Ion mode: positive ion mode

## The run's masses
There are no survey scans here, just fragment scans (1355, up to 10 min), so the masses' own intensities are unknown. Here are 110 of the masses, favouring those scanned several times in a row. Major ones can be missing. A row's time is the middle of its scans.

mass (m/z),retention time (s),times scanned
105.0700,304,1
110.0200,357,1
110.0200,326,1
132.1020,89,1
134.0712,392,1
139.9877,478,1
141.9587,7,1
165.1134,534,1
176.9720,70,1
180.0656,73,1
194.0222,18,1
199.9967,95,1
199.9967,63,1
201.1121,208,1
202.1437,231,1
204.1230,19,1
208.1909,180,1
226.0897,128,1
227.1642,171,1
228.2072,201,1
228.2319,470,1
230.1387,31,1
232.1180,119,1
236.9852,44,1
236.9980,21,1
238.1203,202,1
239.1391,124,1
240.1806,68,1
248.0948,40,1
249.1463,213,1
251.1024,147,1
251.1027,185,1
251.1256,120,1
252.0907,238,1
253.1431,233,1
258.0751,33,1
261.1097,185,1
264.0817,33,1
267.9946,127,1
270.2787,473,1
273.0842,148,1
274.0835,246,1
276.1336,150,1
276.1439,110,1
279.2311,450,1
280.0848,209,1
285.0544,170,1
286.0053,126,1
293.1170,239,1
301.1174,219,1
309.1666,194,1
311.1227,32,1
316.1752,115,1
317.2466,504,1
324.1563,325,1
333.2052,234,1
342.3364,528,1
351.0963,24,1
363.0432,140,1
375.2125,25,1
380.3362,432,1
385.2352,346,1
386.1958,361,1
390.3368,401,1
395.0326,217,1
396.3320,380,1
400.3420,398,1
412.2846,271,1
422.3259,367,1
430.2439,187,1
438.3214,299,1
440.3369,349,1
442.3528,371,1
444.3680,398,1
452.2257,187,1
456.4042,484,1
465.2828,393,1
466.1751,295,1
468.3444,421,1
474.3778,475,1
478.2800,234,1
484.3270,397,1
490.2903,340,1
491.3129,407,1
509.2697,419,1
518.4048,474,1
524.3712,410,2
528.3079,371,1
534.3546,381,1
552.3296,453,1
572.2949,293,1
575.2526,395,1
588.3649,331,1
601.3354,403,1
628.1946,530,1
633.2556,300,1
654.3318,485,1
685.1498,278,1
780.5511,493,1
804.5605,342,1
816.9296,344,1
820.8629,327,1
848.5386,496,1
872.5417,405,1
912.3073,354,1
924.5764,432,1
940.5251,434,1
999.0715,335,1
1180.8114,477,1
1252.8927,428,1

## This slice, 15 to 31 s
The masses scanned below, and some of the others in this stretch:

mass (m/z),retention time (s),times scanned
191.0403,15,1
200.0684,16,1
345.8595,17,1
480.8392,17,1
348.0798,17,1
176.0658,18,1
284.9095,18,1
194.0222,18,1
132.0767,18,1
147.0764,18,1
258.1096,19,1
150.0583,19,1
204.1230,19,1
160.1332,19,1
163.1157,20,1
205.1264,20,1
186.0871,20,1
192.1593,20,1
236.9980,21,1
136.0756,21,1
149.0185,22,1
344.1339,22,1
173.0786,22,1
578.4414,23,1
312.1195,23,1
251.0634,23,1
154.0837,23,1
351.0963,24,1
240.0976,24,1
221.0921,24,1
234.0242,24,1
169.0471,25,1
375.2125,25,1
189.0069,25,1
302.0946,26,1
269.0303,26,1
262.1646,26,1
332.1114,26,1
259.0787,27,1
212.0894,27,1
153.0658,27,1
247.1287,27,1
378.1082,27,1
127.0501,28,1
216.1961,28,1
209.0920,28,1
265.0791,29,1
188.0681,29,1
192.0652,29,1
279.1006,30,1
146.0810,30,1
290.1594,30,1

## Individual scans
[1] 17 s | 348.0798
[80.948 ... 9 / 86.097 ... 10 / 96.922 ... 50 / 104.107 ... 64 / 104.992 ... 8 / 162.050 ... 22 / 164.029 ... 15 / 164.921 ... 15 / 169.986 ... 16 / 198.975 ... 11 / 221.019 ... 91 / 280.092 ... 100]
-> The ion is best explained as C16H15FN3O3S+.
Assigned peaks:
104.992: C2H2FN2S+
162.050: C5H9FN3S+
164.029: C4H7FN3OS+
221.019: C10H6FN2OS+

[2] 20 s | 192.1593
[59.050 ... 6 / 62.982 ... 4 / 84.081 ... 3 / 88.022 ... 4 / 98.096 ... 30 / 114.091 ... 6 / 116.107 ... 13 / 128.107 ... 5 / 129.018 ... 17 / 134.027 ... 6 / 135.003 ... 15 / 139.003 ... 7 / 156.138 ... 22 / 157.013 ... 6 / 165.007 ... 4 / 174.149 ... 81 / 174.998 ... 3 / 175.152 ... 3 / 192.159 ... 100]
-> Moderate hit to Triisopropanolamine, CC(O)CN(CC(C)O)CC(C)O; C9H21NO3 as [M+H]+. The formula is firmer than the structure.
Assigned peaks:
59.050: C3H7O+
98.096: C6H12N+
114.091: C6H12NO+
116.107: C6H14NO+
156.138: C9H18NO+
174.149: C9H20NO2+
192.159: C9H22NO3+ precursor

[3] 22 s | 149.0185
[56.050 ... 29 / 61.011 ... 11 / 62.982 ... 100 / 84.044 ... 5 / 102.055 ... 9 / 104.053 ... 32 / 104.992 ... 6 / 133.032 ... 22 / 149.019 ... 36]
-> No formula scored well. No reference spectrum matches.

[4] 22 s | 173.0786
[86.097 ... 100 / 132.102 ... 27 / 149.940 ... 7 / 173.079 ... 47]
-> Reads as inorganic or metal-containing ion. A better scan would help confirm this. (p = 0.78)

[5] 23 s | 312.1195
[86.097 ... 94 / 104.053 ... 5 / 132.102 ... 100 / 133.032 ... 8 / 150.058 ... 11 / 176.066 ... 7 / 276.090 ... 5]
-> Small ions: 132.102 C6H14NO2+, 86.097 C5H12N+. Commonly read as 86.097 (leucine or isoleucine immonium), though other structures fit. No formula scored well. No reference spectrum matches.

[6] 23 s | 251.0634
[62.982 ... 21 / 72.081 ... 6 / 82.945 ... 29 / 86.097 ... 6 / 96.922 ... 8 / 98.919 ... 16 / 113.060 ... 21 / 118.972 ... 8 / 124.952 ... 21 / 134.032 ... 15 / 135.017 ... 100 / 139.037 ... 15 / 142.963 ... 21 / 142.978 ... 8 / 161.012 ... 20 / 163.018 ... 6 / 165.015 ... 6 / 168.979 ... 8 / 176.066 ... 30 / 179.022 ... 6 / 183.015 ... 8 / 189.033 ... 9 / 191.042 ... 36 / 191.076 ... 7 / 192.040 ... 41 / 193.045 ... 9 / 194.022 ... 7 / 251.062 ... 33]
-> C9H12N2NaO5+; most likely C9H12N2O5 as [M+Na]+. No structure assigned. A better scan would help confirm this. (p = 0.91).
Assigned peaks:
72.081: C4H10N+
113.060: C6H9O2+
135.017: C4H4N2NaO2+
139.037: C5H8NaO3+
165.015: C6H6NaO4+
191.042: C7H8N2NaO3+
192.040: C8H9NaO4+•
251.062: C9H12N2NaO5+ precursor
Chance of each structure for C9H12N2O5 [M+Na]+:
deoxyuridine, O=c1ccn(C2CC(O)C(CO)O2)c(=O)[nH]1, p=24%
something else, p=76%

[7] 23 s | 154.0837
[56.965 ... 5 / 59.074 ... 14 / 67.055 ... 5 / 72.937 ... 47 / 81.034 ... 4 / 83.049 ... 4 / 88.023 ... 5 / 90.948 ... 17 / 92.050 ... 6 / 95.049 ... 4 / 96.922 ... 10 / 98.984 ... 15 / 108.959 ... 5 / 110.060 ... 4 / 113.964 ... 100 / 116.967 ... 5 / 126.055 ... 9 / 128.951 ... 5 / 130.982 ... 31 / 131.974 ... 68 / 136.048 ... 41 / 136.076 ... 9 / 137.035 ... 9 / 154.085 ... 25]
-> Ion formula C6H13NNaO2+; adduct and structure open. Another ion of the same compound would help confirm this.

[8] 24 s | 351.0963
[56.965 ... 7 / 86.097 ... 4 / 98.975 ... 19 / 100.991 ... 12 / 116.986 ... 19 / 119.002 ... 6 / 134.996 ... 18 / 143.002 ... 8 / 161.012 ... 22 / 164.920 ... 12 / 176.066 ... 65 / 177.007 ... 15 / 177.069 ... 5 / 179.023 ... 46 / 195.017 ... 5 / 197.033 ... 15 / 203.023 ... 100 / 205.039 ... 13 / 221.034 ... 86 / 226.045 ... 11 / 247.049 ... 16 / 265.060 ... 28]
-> Likely calcium adduct ion: CaC12H23O9+. (p = 0.80)

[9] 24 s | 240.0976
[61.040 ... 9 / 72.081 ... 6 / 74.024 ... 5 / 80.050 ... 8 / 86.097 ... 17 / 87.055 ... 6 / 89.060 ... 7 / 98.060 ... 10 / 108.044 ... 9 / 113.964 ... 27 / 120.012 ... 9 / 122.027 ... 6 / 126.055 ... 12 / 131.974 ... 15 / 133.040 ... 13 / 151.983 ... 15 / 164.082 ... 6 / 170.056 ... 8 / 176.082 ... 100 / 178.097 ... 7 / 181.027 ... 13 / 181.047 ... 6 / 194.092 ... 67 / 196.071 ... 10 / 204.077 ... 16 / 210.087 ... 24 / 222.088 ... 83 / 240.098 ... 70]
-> Ion formula C10H14N3O4+; adduct and structure open. (p = 0.98).
Assigned peaks:
72.081: C4H10N+
74.024: C2H4NO2+
80.050: C5H6N+
87.055: C3H7N2O+
89.060: C4H9O2+
98.060: C5H8NO+
108.044: C6H6NO+
126.055: C6H8NO2+
133.040: C7H5N2O+
164.082: C8H10N3O+
170.056: C6H8N3O3+
176.082: C9H10N3O+
178.097: C9H12N3O+
194.092: C9H12N3O2+
196.071: C8H10N3O3+
204.077: C10H10N3O2+
210.087: C9H12N3O3+
222.088: C10H12N3O3+
240.098: C10H14N3O4+ precursor

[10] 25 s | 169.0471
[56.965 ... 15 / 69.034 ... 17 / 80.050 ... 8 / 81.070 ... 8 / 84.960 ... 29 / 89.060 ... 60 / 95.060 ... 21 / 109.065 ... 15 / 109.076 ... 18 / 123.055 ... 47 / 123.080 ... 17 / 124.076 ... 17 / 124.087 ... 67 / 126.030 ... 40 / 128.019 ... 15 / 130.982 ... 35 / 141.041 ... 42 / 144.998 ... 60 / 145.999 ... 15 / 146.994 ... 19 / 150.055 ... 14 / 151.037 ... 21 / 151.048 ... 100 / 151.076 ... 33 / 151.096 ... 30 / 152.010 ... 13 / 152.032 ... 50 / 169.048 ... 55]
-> Best ion formula, uncertain: C6H10NaO4+. Much of the strong signal is not assigned to this ion.

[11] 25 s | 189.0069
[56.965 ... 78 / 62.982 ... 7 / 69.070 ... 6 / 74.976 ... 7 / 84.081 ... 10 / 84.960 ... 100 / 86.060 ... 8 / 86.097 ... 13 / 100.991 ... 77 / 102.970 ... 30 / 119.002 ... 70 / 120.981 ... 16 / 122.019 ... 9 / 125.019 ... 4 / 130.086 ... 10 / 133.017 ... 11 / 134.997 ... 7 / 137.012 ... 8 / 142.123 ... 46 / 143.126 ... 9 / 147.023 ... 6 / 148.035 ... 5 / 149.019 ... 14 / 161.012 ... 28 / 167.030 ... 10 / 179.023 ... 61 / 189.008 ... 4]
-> Likely calcium adduct ion: CaC5H9O5+. (p = 0.97)

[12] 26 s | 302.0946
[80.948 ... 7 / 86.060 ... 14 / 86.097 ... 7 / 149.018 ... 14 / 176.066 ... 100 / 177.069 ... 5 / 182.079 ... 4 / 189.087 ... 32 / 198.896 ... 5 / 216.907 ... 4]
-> Small ions: 86.097 C5H12N+, 86.060 C4H8NO+. No formula scored well. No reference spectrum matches.

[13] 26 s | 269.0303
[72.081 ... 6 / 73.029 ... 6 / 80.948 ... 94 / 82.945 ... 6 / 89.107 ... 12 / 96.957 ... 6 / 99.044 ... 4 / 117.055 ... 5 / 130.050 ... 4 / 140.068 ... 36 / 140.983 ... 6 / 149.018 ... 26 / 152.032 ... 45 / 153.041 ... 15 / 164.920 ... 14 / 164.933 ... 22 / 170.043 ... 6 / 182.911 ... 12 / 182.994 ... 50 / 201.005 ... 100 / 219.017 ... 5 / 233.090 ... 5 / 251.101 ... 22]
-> Small ions: 73.029 C3H5O2+. No formula scored well. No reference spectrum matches.

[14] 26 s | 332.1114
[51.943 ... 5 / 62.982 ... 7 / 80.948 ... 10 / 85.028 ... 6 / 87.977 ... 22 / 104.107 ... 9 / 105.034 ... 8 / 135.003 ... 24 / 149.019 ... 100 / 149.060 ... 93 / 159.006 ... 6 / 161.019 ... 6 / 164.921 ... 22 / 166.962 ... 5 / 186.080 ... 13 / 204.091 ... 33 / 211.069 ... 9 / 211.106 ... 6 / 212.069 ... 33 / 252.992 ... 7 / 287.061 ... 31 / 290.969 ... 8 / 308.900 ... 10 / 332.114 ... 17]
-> Small ions: 104.107 C5H14NO+, 85.028 C4H5O2+. No formula scored well. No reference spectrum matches.

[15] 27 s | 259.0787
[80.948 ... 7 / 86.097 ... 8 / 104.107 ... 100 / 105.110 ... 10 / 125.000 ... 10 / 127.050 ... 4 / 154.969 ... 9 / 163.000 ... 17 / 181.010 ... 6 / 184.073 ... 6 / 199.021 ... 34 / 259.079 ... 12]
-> No formula scored well. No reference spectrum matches.

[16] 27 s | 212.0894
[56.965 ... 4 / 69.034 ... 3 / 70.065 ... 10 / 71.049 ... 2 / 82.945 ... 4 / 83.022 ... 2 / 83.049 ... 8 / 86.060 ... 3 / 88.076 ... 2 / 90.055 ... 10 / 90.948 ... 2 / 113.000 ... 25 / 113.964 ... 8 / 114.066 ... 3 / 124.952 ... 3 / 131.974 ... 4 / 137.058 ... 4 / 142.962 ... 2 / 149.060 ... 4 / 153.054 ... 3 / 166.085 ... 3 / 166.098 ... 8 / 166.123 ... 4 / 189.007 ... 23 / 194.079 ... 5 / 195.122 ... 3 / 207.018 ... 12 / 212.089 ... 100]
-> Ion formula C8H15NNaO4+; adduct and structure open. Another ion of the same compound would help confirm this.

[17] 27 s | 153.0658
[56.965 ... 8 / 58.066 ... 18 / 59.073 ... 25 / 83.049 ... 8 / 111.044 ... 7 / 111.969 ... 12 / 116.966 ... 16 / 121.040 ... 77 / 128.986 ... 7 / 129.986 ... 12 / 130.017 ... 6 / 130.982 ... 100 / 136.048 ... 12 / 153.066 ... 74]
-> C7H9N2O2+; most likely C7H8N2O2 as [M+H]+. No structure assigned.

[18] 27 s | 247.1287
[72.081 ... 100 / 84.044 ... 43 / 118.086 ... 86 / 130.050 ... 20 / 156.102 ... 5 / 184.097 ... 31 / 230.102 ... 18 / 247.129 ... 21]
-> [M+H]+ of C10H18N2O5, probably gamma-glutamylvaline, CC(C)C(NC(=O)CCC(N)C(=O)O)C(=O)O. (p = 0.71).
Assigned peaks:
72.081: C4H10N+ valine immonium
84.044: C4H6NO+
118.086: C5H12NO2+ (*NC(C(=O)O)C(C)C)
130.050: C5H8NO3+ (*C(=O)CCC(N)C(=O)O)
156.102: C8H14NO2+
184.097: C9H14NO3+
230.102: C10H16NO5+
247.129: C10H19N2O5+ precursor
Chance of each structure for C10H18N2O5 [M+H]+:
gamma-glutamylvaline, CC(C)C(NC(=O)CCC(N)C(=O)O)C(=O)O, p=71%
2-amino-5-[[(1S)-1-carboxybutyl]amino]-5-oxopentanoic acid, CCCC(NC(=O)CCC(N)C(=O)O)C(=O)O, p=4%
something else, p=25%

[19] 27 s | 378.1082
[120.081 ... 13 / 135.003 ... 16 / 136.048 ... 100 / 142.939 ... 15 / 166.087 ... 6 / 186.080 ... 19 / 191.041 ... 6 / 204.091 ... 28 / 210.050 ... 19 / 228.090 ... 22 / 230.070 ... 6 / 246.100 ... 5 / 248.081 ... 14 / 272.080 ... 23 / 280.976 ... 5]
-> Small ions: 166.087 C9H12NO2+, 120.081 C8H10N+. No formula scored well. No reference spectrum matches.

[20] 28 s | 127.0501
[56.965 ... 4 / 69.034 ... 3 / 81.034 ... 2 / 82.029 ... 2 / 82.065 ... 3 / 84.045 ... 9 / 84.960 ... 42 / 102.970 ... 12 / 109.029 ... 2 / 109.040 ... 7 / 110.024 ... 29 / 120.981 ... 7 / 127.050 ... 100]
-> Ion formula C5H7N2O2+; adduct and structure open. A better scan would help confirm this.

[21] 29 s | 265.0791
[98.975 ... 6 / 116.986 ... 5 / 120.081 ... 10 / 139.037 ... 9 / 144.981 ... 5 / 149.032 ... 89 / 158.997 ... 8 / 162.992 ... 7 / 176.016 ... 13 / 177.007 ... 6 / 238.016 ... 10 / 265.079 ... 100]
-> [M+Na]+ of C10H14N2O5, probably Thymidine, Cc1cn(C2CC(O)C(CO)O2)c(=O)[nH]c1=O. A better scan would help confirm this. (p = 0.76).
Assigned peaks:
120.081: C8H10N+
139.037: C5H8NaO3+
149.032: C5H6N2NaO2+
265.079: C10H14N2NaO5+ precursor
Chance of each structure for C10H14N2O5 [M+Na]+:
Thymidine, Cc1cn(C2CC(O)C(CO)O2)c(=O)[nH]c1=O, p=76%
something else, p=24%

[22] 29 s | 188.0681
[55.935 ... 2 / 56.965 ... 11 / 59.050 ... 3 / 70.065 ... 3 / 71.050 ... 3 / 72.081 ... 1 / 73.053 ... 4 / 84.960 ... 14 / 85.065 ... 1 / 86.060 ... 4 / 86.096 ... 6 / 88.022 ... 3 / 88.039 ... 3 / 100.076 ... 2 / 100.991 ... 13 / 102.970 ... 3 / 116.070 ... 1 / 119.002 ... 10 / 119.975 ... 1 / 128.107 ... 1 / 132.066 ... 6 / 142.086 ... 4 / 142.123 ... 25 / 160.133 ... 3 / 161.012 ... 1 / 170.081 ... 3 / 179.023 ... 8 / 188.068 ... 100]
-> Ion formula C9H11NNaO2+; adduct and structure open. Another ion of the same compound would help confirm this.

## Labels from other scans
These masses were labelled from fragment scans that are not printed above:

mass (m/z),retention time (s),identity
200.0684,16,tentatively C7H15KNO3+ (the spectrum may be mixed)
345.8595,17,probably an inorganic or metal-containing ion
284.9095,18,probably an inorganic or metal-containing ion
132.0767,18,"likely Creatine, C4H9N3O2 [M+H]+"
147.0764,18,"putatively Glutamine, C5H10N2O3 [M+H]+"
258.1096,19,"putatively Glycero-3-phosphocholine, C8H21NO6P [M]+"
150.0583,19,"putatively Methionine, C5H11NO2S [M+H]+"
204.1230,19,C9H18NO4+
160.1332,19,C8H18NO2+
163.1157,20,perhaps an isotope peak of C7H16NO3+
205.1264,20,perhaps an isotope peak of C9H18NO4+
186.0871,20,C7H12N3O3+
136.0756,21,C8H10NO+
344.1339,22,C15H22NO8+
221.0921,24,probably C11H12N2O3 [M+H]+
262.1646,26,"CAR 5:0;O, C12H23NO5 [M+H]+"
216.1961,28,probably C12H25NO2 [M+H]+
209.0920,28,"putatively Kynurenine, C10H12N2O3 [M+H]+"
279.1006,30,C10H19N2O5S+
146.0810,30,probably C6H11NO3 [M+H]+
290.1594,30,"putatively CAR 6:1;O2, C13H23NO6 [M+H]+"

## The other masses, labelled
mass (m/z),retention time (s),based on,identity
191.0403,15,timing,probably [M+2Na-H]+ of the molecule that gives 147.0764 (putatively Glutamine)
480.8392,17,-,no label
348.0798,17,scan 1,C16H15FN3O3S+
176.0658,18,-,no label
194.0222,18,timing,probably [M+2Na-H]+ of the molecule that gives 150.0583 (putatively Methionine)
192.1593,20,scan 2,"tentatively Triisopropanolamine or an isomer, C9H21NO3 [M+H]+, usually a lab contaminant"
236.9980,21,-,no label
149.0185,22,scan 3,no label
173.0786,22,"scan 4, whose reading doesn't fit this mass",no label
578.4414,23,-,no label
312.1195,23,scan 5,no label
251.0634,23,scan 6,probably C9H12N2O5 [M+Na]+
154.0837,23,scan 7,probably C6H13NNaO2+
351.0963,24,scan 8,probably a calcium adduct ion
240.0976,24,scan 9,C10H14N3O4+
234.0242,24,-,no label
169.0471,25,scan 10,tentatively C6H10NaO4+ (the spectrum may be mixed)
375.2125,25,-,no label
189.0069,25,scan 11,probably a calcium adduct ion
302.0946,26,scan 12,no label
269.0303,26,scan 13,no label
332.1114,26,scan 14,no label
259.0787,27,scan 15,no label
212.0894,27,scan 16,probably C8H15NNaO4+
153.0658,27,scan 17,probably C7H8N2O2 [M+H]+
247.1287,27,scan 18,"likely gamma-glutamylvaline, C10H18N2O5 [M+H]+"
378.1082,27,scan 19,no label
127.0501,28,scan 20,probably C5H7N2O2+
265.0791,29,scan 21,"likely Thymidine, C10H14N2O5 [M+Na]+"
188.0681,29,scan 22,probably C9H11NNaO2+
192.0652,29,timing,probably [M+H-NH3]+ of the molecule that gives 209.0920 (putatively Kynurenine)

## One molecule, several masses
- At 18 s, 2 masses probably come from one molecule, putatively Glutamine (C5H10N2O3): 147.0764 [M+H]+ and 191.0403 [M+2Na-H]+.
- At 19 s, 2 masses probably come from one molecule, putatively Methionine (C5H11NO2S): 150.0583 [M+H]+ and 194.0222 [M+2Na-H]+.
- At 28 s, 2 masses probably come from one molecule, putatively Kynurenine (C10H12N2O3): 209.0920 [M+H]+ and 192.0652 [M+H-NH3]+.